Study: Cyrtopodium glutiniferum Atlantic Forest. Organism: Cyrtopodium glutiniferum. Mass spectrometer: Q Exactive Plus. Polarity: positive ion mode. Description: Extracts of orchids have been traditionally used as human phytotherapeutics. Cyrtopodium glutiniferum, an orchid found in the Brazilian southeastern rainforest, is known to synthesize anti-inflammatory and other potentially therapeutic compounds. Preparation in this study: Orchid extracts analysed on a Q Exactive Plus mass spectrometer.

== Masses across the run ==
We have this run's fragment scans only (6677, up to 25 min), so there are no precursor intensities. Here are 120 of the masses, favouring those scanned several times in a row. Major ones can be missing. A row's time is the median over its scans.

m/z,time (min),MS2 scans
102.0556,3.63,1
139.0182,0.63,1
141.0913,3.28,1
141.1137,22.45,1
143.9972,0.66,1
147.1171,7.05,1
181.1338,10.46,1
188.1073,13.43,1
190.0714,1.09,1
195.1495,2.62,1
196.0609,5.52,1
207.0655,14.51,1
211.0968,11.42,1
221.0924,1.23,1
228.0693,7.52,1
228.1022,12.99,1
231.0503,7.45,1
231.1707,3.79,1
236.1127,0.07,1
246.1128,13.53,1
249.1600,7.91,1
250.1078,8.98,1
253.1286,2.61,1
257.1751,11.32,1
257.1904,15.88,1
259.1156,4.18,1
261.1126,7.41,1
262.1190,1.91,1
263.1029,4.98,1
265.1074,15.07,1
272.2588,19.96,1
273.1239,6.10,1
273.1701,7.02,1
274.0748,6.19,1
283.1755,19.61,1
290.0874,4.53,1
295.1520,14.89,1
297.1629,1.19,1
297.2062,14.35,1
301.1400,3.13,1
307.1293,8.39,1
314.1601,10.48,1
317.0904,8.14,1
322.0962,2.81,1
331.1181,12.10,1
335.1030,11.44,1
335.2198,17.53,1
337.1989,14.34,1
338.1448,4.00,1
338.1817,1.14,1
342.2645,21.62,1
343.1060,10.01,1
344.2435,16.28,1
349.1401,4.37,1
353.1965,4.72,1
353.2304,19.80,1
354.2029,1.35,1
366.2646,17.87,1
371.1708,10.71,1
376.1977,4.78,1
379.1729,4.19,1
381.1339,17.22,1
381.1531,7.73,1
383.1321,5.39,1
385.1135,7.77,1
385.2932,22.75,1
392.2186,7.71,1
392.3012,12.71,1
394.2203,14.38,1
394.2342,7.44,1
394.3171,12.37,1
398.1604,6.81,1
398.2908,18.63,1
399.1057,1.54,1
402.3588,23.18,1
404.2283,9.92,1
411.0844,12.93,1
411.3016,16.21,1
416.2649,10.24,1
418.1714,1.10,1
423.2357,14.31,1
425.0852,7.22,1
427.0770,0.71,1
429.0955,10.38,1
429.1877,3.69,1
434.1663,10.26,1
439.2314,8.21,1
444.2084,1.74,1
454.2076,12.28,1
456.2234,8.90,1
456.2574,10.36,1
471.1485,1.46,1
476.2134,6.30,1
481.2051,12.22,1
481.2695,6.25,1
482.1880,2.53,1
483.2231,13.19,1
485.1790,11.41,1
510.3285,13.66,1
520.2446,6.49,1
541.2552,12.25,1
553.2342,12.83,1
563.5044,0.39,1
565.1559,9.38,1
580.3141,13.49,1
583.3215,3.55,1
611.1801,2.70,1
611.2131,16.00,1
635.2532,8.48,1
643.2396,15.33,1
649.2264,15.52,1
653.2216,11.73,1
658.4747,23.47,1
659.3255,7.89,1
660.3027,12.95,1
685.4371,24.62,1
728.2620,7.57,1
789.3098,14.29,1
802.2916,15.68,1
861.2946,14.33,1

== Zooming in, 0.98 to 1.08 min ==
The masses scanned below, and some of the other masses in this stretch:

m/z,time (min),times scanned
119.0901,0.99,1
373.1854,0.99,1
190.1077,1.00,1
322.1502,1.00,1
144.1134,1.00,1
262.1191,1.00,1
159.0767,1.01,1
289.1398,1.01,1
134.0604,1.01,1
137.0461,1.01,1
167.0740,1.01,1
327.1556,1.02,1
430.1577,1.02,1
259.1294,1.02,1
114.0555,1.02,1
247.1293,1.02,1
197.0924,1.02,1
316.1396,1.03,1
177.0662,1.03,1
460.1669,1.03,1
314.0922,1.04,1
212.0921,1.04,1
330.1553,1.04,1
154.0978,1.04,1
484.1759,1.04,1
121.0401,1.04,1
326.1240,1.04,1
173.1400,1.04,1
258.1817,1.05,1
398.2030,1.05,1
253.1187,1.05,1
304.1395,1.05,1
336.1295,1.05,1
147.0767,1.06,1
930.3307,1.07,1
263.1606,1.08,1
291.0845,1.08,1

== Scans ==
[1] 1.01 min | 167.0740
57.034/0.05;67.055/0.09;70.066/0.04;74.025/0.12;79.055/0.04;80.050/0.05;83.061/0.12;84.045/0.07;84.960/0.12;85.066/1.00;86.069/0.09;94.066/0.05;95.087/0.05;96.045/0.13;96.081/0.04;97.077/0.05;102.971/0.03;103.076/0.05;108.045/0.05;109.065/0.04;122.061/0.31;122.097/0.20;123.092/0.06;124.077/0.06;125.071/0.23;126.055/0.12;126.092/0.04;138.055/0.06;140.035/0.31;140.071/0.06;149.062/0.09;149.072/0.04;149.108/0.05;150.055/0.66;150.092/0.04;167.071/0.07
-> Ion formula probably C6H15O3S+. This spectrum alone may not be enough to confirm it. Much of the strong signal is not assigned to this ion.

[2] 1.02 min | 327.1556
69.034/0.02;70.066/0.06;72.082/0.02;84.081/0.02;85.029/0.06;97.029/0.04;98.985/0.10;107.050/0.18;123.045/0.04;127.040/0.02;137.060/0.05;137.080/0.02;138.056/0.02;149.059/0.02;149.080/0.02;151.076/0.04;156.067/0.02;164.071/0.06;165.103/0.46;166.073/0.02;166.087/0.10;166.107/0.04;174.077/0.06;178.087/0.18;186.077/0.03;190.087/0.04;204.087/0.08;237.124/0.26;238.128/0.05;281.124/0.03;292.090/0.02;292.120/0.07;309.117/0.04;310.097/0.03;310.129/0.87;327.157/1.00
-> Composition C15H23N2O6+; not identified further. Estimated probability 0.96.
Assigned peaks: 70.066: C4H8N+; 85.029: C4H5O2+; 97.029: C5H5O2+; 107.050: C7H7O+; 123.045: C7H7O2+; 137.060: C8H9O2+; 151.076: C9H11O2+; 164.071: C9H10NO2+; 165.103: C9H13N2O+; 166.087: C9H12NO2+; 174.077: C7H12NO4+; 178.087: C10H12NO2+; 190.087: C11H12NO2+; 204.087: C8H14NO5+; 237.124: C12H17N2O3+; 292.120: C15H18NO5+; 327.157: C15H23N2O6+ precursor

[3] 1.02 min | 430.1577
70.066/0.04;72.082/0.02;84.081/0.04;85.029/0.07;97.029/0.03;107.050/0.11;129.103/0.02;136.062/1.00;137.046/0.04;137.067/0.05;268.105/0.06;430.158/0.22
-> [M+H]+ of C16H23N5O9; a weak lead is Nc1ncnc2c1ncn2C1OC(CO)C(OC2OC(CO)C(O)C(O)C2O)C1O or something close to it. Estimated probability 0.51. Class: Purine nucleosides.
Assigned peaks: 70.066: C4H8N+; 84.081: C5H10N+; 85.029: C4H5O2+; 107.050: C7H7O+; 136.062: C5H6N5+; 430.158: C16H24N5O9+ precursor
Possible structures for C16H23N5O9 [M+H]+ (probability): 0.24 Nc1ncnc2c1ncn2C1OC(CO)C(OC2OC(CO)C(O)C(O)C2O)C1O; 0.07 Nc1ncnc2c1ncn2C1OC(COC2OC(CO)C(O)C(O)C2O)C(O)C1O (in silico); 0.69 not listed

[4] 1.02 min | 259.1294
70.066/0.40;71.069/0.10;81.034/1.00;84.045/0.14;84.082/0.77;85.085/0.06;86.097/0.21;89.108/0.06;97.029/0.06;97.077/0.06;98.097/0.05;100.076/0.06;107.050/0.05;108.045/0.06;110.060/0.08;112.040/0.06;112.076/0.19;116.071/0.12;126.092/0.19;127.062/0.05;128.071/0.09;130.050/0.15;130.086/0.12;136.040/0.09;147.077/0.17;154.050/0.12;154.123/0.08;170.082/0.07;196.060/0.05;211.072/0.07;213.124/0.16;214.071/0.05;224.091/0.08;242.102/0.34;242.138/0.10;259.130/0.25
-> Composition C11H19N2O5+; not identified further. Estimated probability 1.00. Class: Carboxylic acids and derivatives.
Assigned peaks: 70.066: C4H8N+; 81.034: C5H5O+; 84.045: C4H6NO+; 84.082: C5H10N+; 86.097: C5H12N+; 89.108: C4H13N2+; 97.029: C5H5O2+; 97.077: C5H9N2+; 98.097: C6H12N+; 100.076: C5H10NO+; 107.050: C7H7O+; 108.045: C6H6NO+; 110.060: C6H8NO+; 112.040: C5H6NO2+; 112.076: C6H10NO+; 116.071: C5H10NO2+; 126.092: C7H12NO+; 128.071: C6H10NO2+; 130.050: C5H8NO3+; 130.086: C6H12NO2+; 136.040: C7H6NO2+; 147.077: C5H11N2O3+; 154.050: C7H8NO3+; 154.123: C9H16NO+; 170.082: C8H12NO3+; 211.072: C9H11N2O4+; 213.124: C10H17N2O3+; 214.071: C9H12NO5+; 259.130: C11H19N2O5+ precursor
Possible structures for C11H15NO5 [M+NH4]+ (probability): 0.20 O=C(O)CCCC(NCc1ccco1)C(=O)O; 0.03 CC(=O)OC(C)C(NCc1ccco1)C(=O)O; 0.77 not listed

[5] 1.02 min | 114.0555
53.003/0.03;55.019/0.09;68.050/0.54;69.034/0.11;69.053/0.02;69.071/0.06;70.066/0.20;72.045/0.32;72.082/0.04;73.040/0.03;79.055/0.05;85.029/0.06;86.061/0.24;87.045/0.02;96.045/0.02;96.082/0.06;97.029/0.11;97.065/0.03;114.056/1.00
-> Ion C5H8NO2+, likely [M+H]+ of C5H7NO2; structure open. Estimated probability 0.83.
Assigned peaks: 53.003: C3HO+; 55.019: C3H3O+; 68.050: C4H6N+; 69.034: C4H5O+; 70.066: C4H8N+; 72.045: C3H6NO+; 85.029: C4H5O2+; 86.061: C4H8NO+; 97.029: C5H5O2+; 114.056: C5H8NO2+ precursor

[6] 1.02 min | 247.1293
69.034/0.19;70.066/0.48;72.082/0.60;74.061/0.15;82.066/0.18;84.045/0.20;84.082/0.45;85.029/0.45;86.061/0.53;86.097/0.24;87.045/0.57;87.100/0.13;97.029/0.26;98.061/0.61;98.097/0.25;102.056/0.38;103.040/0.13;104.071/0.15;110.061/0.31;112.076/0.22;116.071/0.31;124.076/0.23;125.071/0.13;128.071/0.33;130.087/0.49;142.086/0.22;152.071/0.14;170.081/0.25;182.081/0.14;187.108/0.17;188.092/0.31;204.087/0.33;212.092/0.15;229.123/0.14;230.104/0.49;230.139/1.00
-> Ion formula probably C10H19N2O5+. Estimated probability 0.89.
Assigned peaks: 69.034: C4H5O+; 70.066: C4H8N+; 72.082: C4H10N+; 74.061: C3H8NO+; 82.066: C5H8N+; 84.045: C4H6NO+; 84.082: C5H10N+; 85.029: C4H5O2+; 86.061: C4H8NO+; 86.097: C5H12N+; 87.045: C4H7O2+; 97.029: C5H5O2+; 98.061: C5H8NO+; 98.097: C6H12N+; 102.056: C4H8NO2+; 103.040: C4H7O3+; 104.071: C4H10NO2+; 110.061: C6H8NO+; 112.076: C6H10NO+; 116.071: C5H10NO2+; 124.076: C7H10NO+; 125.071: C6H9N2O+; 128.071: C6H10NO2+; 130.087: C6H12NO2+; 142.086: C7H12NO2+; 152.071: C8H10NO2+; 170.081: C8H12NO3+; 182.081: C9H12NO3+; 187.108: C8H15N2O3+; 188.092: C8H14NO4+; 204.087: C8H14NO5+; 230.104: C10H16NO5+

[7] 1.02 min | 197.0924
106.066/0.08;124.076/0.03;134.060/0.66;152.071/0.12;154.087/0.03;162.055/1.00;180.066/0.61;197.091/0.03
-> Composition C9H13N2O3+; not identified further. Estimated probability 0.99.
Assigned peaks: 106.066: C7H8N+; 134.060: C8H8NO+; 152.071: C8H10NO2+; 162.055: C9H8NO2+; 180.066: C9H10NO3+; 197.091: C9H13N2O3+ precursor

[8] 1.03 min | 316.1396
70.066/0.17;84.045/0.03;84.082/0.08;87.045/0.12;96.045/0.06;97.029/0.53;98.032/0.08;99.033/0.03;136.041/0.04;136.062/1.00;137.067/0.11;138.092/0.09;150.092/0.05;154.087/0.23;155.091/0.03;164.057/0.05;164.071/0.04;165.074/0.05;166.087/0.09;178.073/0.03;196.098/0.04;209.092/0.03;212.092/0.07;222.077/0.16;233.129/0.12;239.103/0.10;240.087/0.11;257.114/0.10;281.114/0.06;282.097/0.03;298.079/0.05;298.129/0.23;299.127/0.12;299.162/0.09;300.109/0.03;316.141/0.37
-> Ion formula probably C14H22NO7+. A better scan would help confirm this.

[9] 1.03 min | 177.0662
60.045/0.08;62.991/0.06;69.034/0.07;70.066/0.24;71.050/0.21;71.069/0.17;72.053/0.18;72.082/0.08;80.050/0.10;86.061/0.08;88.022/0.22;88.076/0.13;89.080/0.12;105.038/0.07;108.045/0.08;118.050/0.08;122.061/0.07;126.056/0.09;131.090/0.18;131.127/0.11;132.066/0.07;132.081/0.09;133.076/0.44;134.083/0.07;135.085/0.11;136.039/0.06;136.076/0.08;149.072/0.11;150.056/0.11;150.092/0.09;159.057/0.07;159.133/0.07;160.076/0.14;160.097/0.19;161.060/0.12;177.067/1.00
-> Ion formula probably C9H9N2O2+.

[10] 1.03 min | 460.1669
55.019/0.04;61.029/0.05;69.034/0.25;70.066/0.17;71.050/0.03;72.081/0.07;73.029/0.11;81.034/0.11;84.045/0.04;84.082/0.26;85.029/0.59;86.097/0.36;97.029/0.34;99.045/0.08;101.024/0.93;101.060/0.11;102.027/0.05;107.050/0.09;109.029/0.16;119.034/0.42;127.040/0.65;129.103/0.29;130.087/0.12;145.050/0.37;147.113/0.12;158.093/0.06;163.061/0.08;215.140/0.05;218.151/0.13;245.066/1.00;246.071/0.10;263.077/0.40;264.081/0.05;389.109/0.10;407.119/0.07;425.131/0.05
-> Composition C16H30NO14+; not identified further. Estimated probability 1.00.
Assigned peaks: 55.019: C3H3O+; 61.029: C2H5O2+; 69.034: C4H5O+; 73.029: C3H5O2+; 81.034: C5H5O+; 85.029: C4H5O2+; 97.029: C5H5O2+; 99.045: C5H7O2+; 101.024: C4H5O3+; 101.060: C5H9O2+; 107.050: C7H7O+; 109.029: C6H5O2+; 119.034: C4H7O4+; 127.040: C6H7O3+; 145.050: C6H9O4+; 163.061: C6H11O5+; 245.066: C10H13O7+; 263.077: C10H15O8+; 389.109: C16H21O11+; 425.131: C16H25O13+

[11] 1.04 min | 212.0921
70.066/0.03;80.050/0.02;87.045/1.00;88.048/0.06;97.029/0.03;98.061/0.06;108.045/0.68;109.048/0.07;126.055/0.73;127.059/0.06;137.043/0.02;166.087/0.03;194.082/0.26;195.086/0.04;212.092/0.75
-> Composition C10H14NO4+; not identified further. Estimated probability 0.99.
Assigned peaks: 87.045: C4H7O2+; 98.061: C5H8NO+; 108.045: C6H6NO+; 126.055: C6H8NO2+; 194.082: C10H12NO3+; 212.092: C10H14NO4+ precursor

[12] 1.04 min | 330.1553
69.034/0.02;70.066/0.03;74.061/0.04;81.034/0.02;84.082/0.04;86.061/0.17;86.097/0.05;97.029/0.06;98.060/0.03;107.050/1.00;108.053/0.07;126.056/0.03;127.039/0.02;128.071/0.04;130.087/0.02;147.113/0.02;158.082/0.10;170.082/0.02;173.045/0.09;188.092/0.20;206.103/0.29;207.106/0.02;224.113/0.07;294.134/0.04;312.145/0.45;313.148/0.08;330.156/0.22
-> Ion C15H24NO7+, likely [M+H]+ of C15H23NO7; structure open. Estimated probability 0.98.
Assigned peaks: 86.061: C4H8NO+; 86.097: C5H12N+; 97.029: C5H5O2+; 107.050: C7H7O+; 158.082: C7H12NO3+; 173.045: C7H9O5+; 188.092: C8H14NO4+; 206.103: C8H16NO5+; 224.113: C8H18NO6+; 312.145: C15H22NO6+; 330.156: C15H24NO7+ precursor

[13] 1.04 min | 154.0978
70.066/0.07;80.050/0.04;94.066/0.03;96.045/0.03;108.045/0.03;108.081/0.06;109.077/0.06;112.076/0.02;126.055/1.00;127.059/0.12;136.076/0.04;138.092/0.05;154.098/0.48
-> Composition C7H12N3O+; not identified further.

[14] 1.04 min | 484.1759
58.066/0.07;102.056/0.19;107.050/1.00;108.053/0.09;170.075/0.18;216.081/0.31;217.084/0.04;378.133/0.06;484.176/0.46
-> Fragments with one fitting formula: 107.050 C7H7O+, 102.056 C4H8NO2+.

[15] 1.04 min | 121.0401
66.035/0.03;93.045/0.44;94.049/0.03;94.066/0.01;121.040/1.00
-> Ion C6H5N2O+, likely [M+H]+ of C6H4N2O; structure open. Estimated probability 0.78.
Assigned peaks: 66.035: C4H4N+; 93.045: C5H5N2+; 121.040: C6H5N2O+ precursor

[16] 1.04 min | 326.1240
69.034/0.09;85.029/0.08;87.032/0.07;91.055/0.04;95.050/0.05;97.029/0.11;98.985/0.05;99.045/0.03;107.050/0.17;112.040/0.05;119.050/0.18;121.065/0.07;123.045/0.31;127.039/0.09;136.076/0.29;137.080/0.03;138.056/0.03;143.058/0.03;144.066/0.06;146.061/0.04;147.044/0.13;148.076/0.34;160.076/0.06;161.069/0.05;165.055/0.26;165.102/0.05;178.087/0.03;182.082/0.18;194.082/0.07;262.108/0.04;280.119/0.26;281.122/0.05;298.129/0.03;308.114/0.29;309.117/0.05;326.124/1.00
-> Likely N-Fructosyl tyrosine, O=C(O)C(Cc1ccc(O)cc1)NCC1(O)OC(CO)C(O)C1O or a close isomer (C15H21NO8, [M+H-H2O]+). Estimated probability 0.72. Class: Carboxylic acids and derivatives.
Assigned peaks: 69.034: C4H5O+; 85.029: C4H5O2+; 91.055: C7H7+; 95.050: C6H7O+; 97.029: C5H5O2+; 99.045: C5H7O2+; 107.050: C7H7O+; 112.040: C5H6NO2+; 119.050: C8H7O+; 121.065: C8H9O+; 123.045: C7H7O2+; 127.039: C6H7O3+; 136.076: C8H10NO+; 138.056: C7H8NO2+; 144.066: C6H10NO3+; 146.061: C9H8NO+; 147.044: C9H7O2+; 148.076: C9H10NO+; 160.076: C10H10NO+; 165.055: C9H9O3+; 178.087: C10H12NO2+; 182.082: C9H12NO3+; 194.082: C10H12NO3+; 262.108: C14H16NO4+; 280.119: C14H18NO5+; 298.129: C14H20NO6+; 308.114: C15H18NO6+; 326.124: C15H20NO7+ precursor
Possible structures for C15H21NO8 [M+H-H2O]+ (probability): 0.25 N-Fructosyl tyrosine, O=C(O)C(Cc1ccc(O)cc1)NCC1(O)OC(CO)C(O)C1O; 0.12 N-(1-deoxy-fructopyranos-1-yl)-tyrosine betaine, O=C(O)C(Cc1ccc(O)cc1)NCC1(O)OCC(O)C(O)C1O; 0.08 O=C(O)C(Cc1ccc(O)cc1)NCC(=O)C(O)C(O)C(O)CO; 0.07 O=C(O)C(Cc1ccc(O)cc1)NC1(CO)OC(CO)C(O)C1O; 0.48 not listed

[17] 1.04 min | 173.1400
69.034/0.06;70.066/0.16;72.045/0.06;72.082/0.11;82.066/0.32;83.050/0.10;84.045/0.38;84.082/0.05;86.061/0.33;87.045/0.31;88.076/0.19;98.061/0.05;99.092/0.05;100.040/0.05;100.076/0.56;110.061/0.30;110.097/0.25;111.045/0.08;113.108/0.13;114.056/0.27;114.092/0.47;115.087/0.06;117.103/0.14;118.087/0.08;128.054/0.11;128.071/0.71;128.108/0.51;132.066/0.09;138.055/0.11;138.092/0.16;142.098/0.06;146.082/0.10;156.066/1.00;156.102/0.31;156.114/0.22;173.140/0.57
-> Ion formula probably C7H17N4O+.

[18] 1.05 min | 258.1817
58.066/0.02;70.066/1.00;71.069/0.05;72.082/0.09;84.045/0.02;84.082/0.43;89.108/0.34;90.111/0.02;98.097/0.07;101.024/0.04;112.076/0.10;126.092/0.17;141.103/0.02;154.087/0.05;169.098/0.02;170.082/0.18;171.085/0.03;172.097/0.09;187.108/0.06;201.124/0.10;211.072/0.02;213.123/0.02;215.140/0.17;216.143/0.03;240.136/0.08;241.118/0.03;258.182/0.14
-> Ion formula probably C12H24N3O3+. Estimated probability 0.51.
Assigned peaks: 70.066: C4H8N+; 72.082: C4H10N+; 84.082: C5H10N+; 89.108: C4H13N2+; 98.097: C6H12N+; 112.076: C6H10NO+; 126.092: C7H12NO+; 154.087: C8H12NO2+; 170.082: C8H12NO3+; 172.097: C8H14NO3+; 187.108: C8H15N2O3+; 201.124: C9H17N2O3+; 215.140: C10H19N2O3+; 258.182: C12H24N3O3+ precursor

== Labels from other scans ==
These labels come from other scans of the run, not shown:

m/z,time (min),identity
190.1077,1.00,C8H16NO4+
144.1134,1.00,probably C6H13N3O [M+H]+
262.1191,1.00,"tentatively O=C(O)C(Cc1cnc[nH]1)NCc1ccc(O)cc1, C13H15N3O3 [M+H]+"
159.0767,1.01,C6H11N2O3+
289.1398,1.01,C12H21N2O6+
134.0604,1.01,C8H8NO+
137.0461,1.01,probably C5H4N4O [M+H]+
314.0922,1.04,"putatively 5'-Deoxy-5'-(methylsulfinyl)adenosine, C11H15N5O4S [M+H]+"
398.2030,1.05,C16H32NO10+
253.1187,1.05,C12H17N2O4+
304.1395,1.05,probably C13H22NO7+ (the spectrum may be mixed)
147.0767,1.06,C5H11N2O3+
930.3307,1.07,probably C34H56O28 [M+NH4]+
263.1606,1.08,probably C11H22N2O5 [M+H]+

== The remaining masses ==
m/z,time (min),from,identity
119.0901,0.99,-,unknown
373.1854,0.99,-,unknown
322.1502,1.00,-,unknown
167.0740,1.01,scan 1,tentatively C6H15O3S+ (the spectrum may be mixed)
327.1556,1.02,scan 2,C15H23N2O6+
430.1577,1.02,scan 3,"tentatively Nc1ncnc2c1ncn2C1OC(CO)C(OC2OC(CO)C(O)C(O)C2O)C1O or an isomer, C16H23N5O9 [M+H]+"
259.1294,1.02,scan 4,C11H19N2O5+
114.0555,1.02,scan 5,probably C5H7NO2 [M+H]+
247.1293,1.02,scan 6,tentatively C10H19N2O5+
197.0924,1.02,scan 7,C9H13N2O3+
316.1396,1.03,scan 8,tentatively C14H22NO7+
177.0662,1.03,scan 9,tentatively C9H9N2O2+
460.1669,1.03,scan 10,C16H30NO14+
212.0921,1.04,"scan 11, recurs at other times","C10H14NO4+ (perhaps background, or a peak's tail)"
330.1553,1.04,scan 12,probably C15H23NO7 [M+H]+
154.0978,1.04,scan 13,probably C7H12N3O+
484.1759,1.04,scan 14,unknown
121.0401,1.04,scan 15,probably C6H4N2O [M+H]+
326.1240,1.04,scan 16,"likely N-Fructosyl tyrosine or an isomer, C15H21NO8 [M+H-H2O]+"
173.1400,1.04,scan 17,tentatively C7H17N4O+
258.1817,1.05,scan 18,tentatively C12H24N3O3+
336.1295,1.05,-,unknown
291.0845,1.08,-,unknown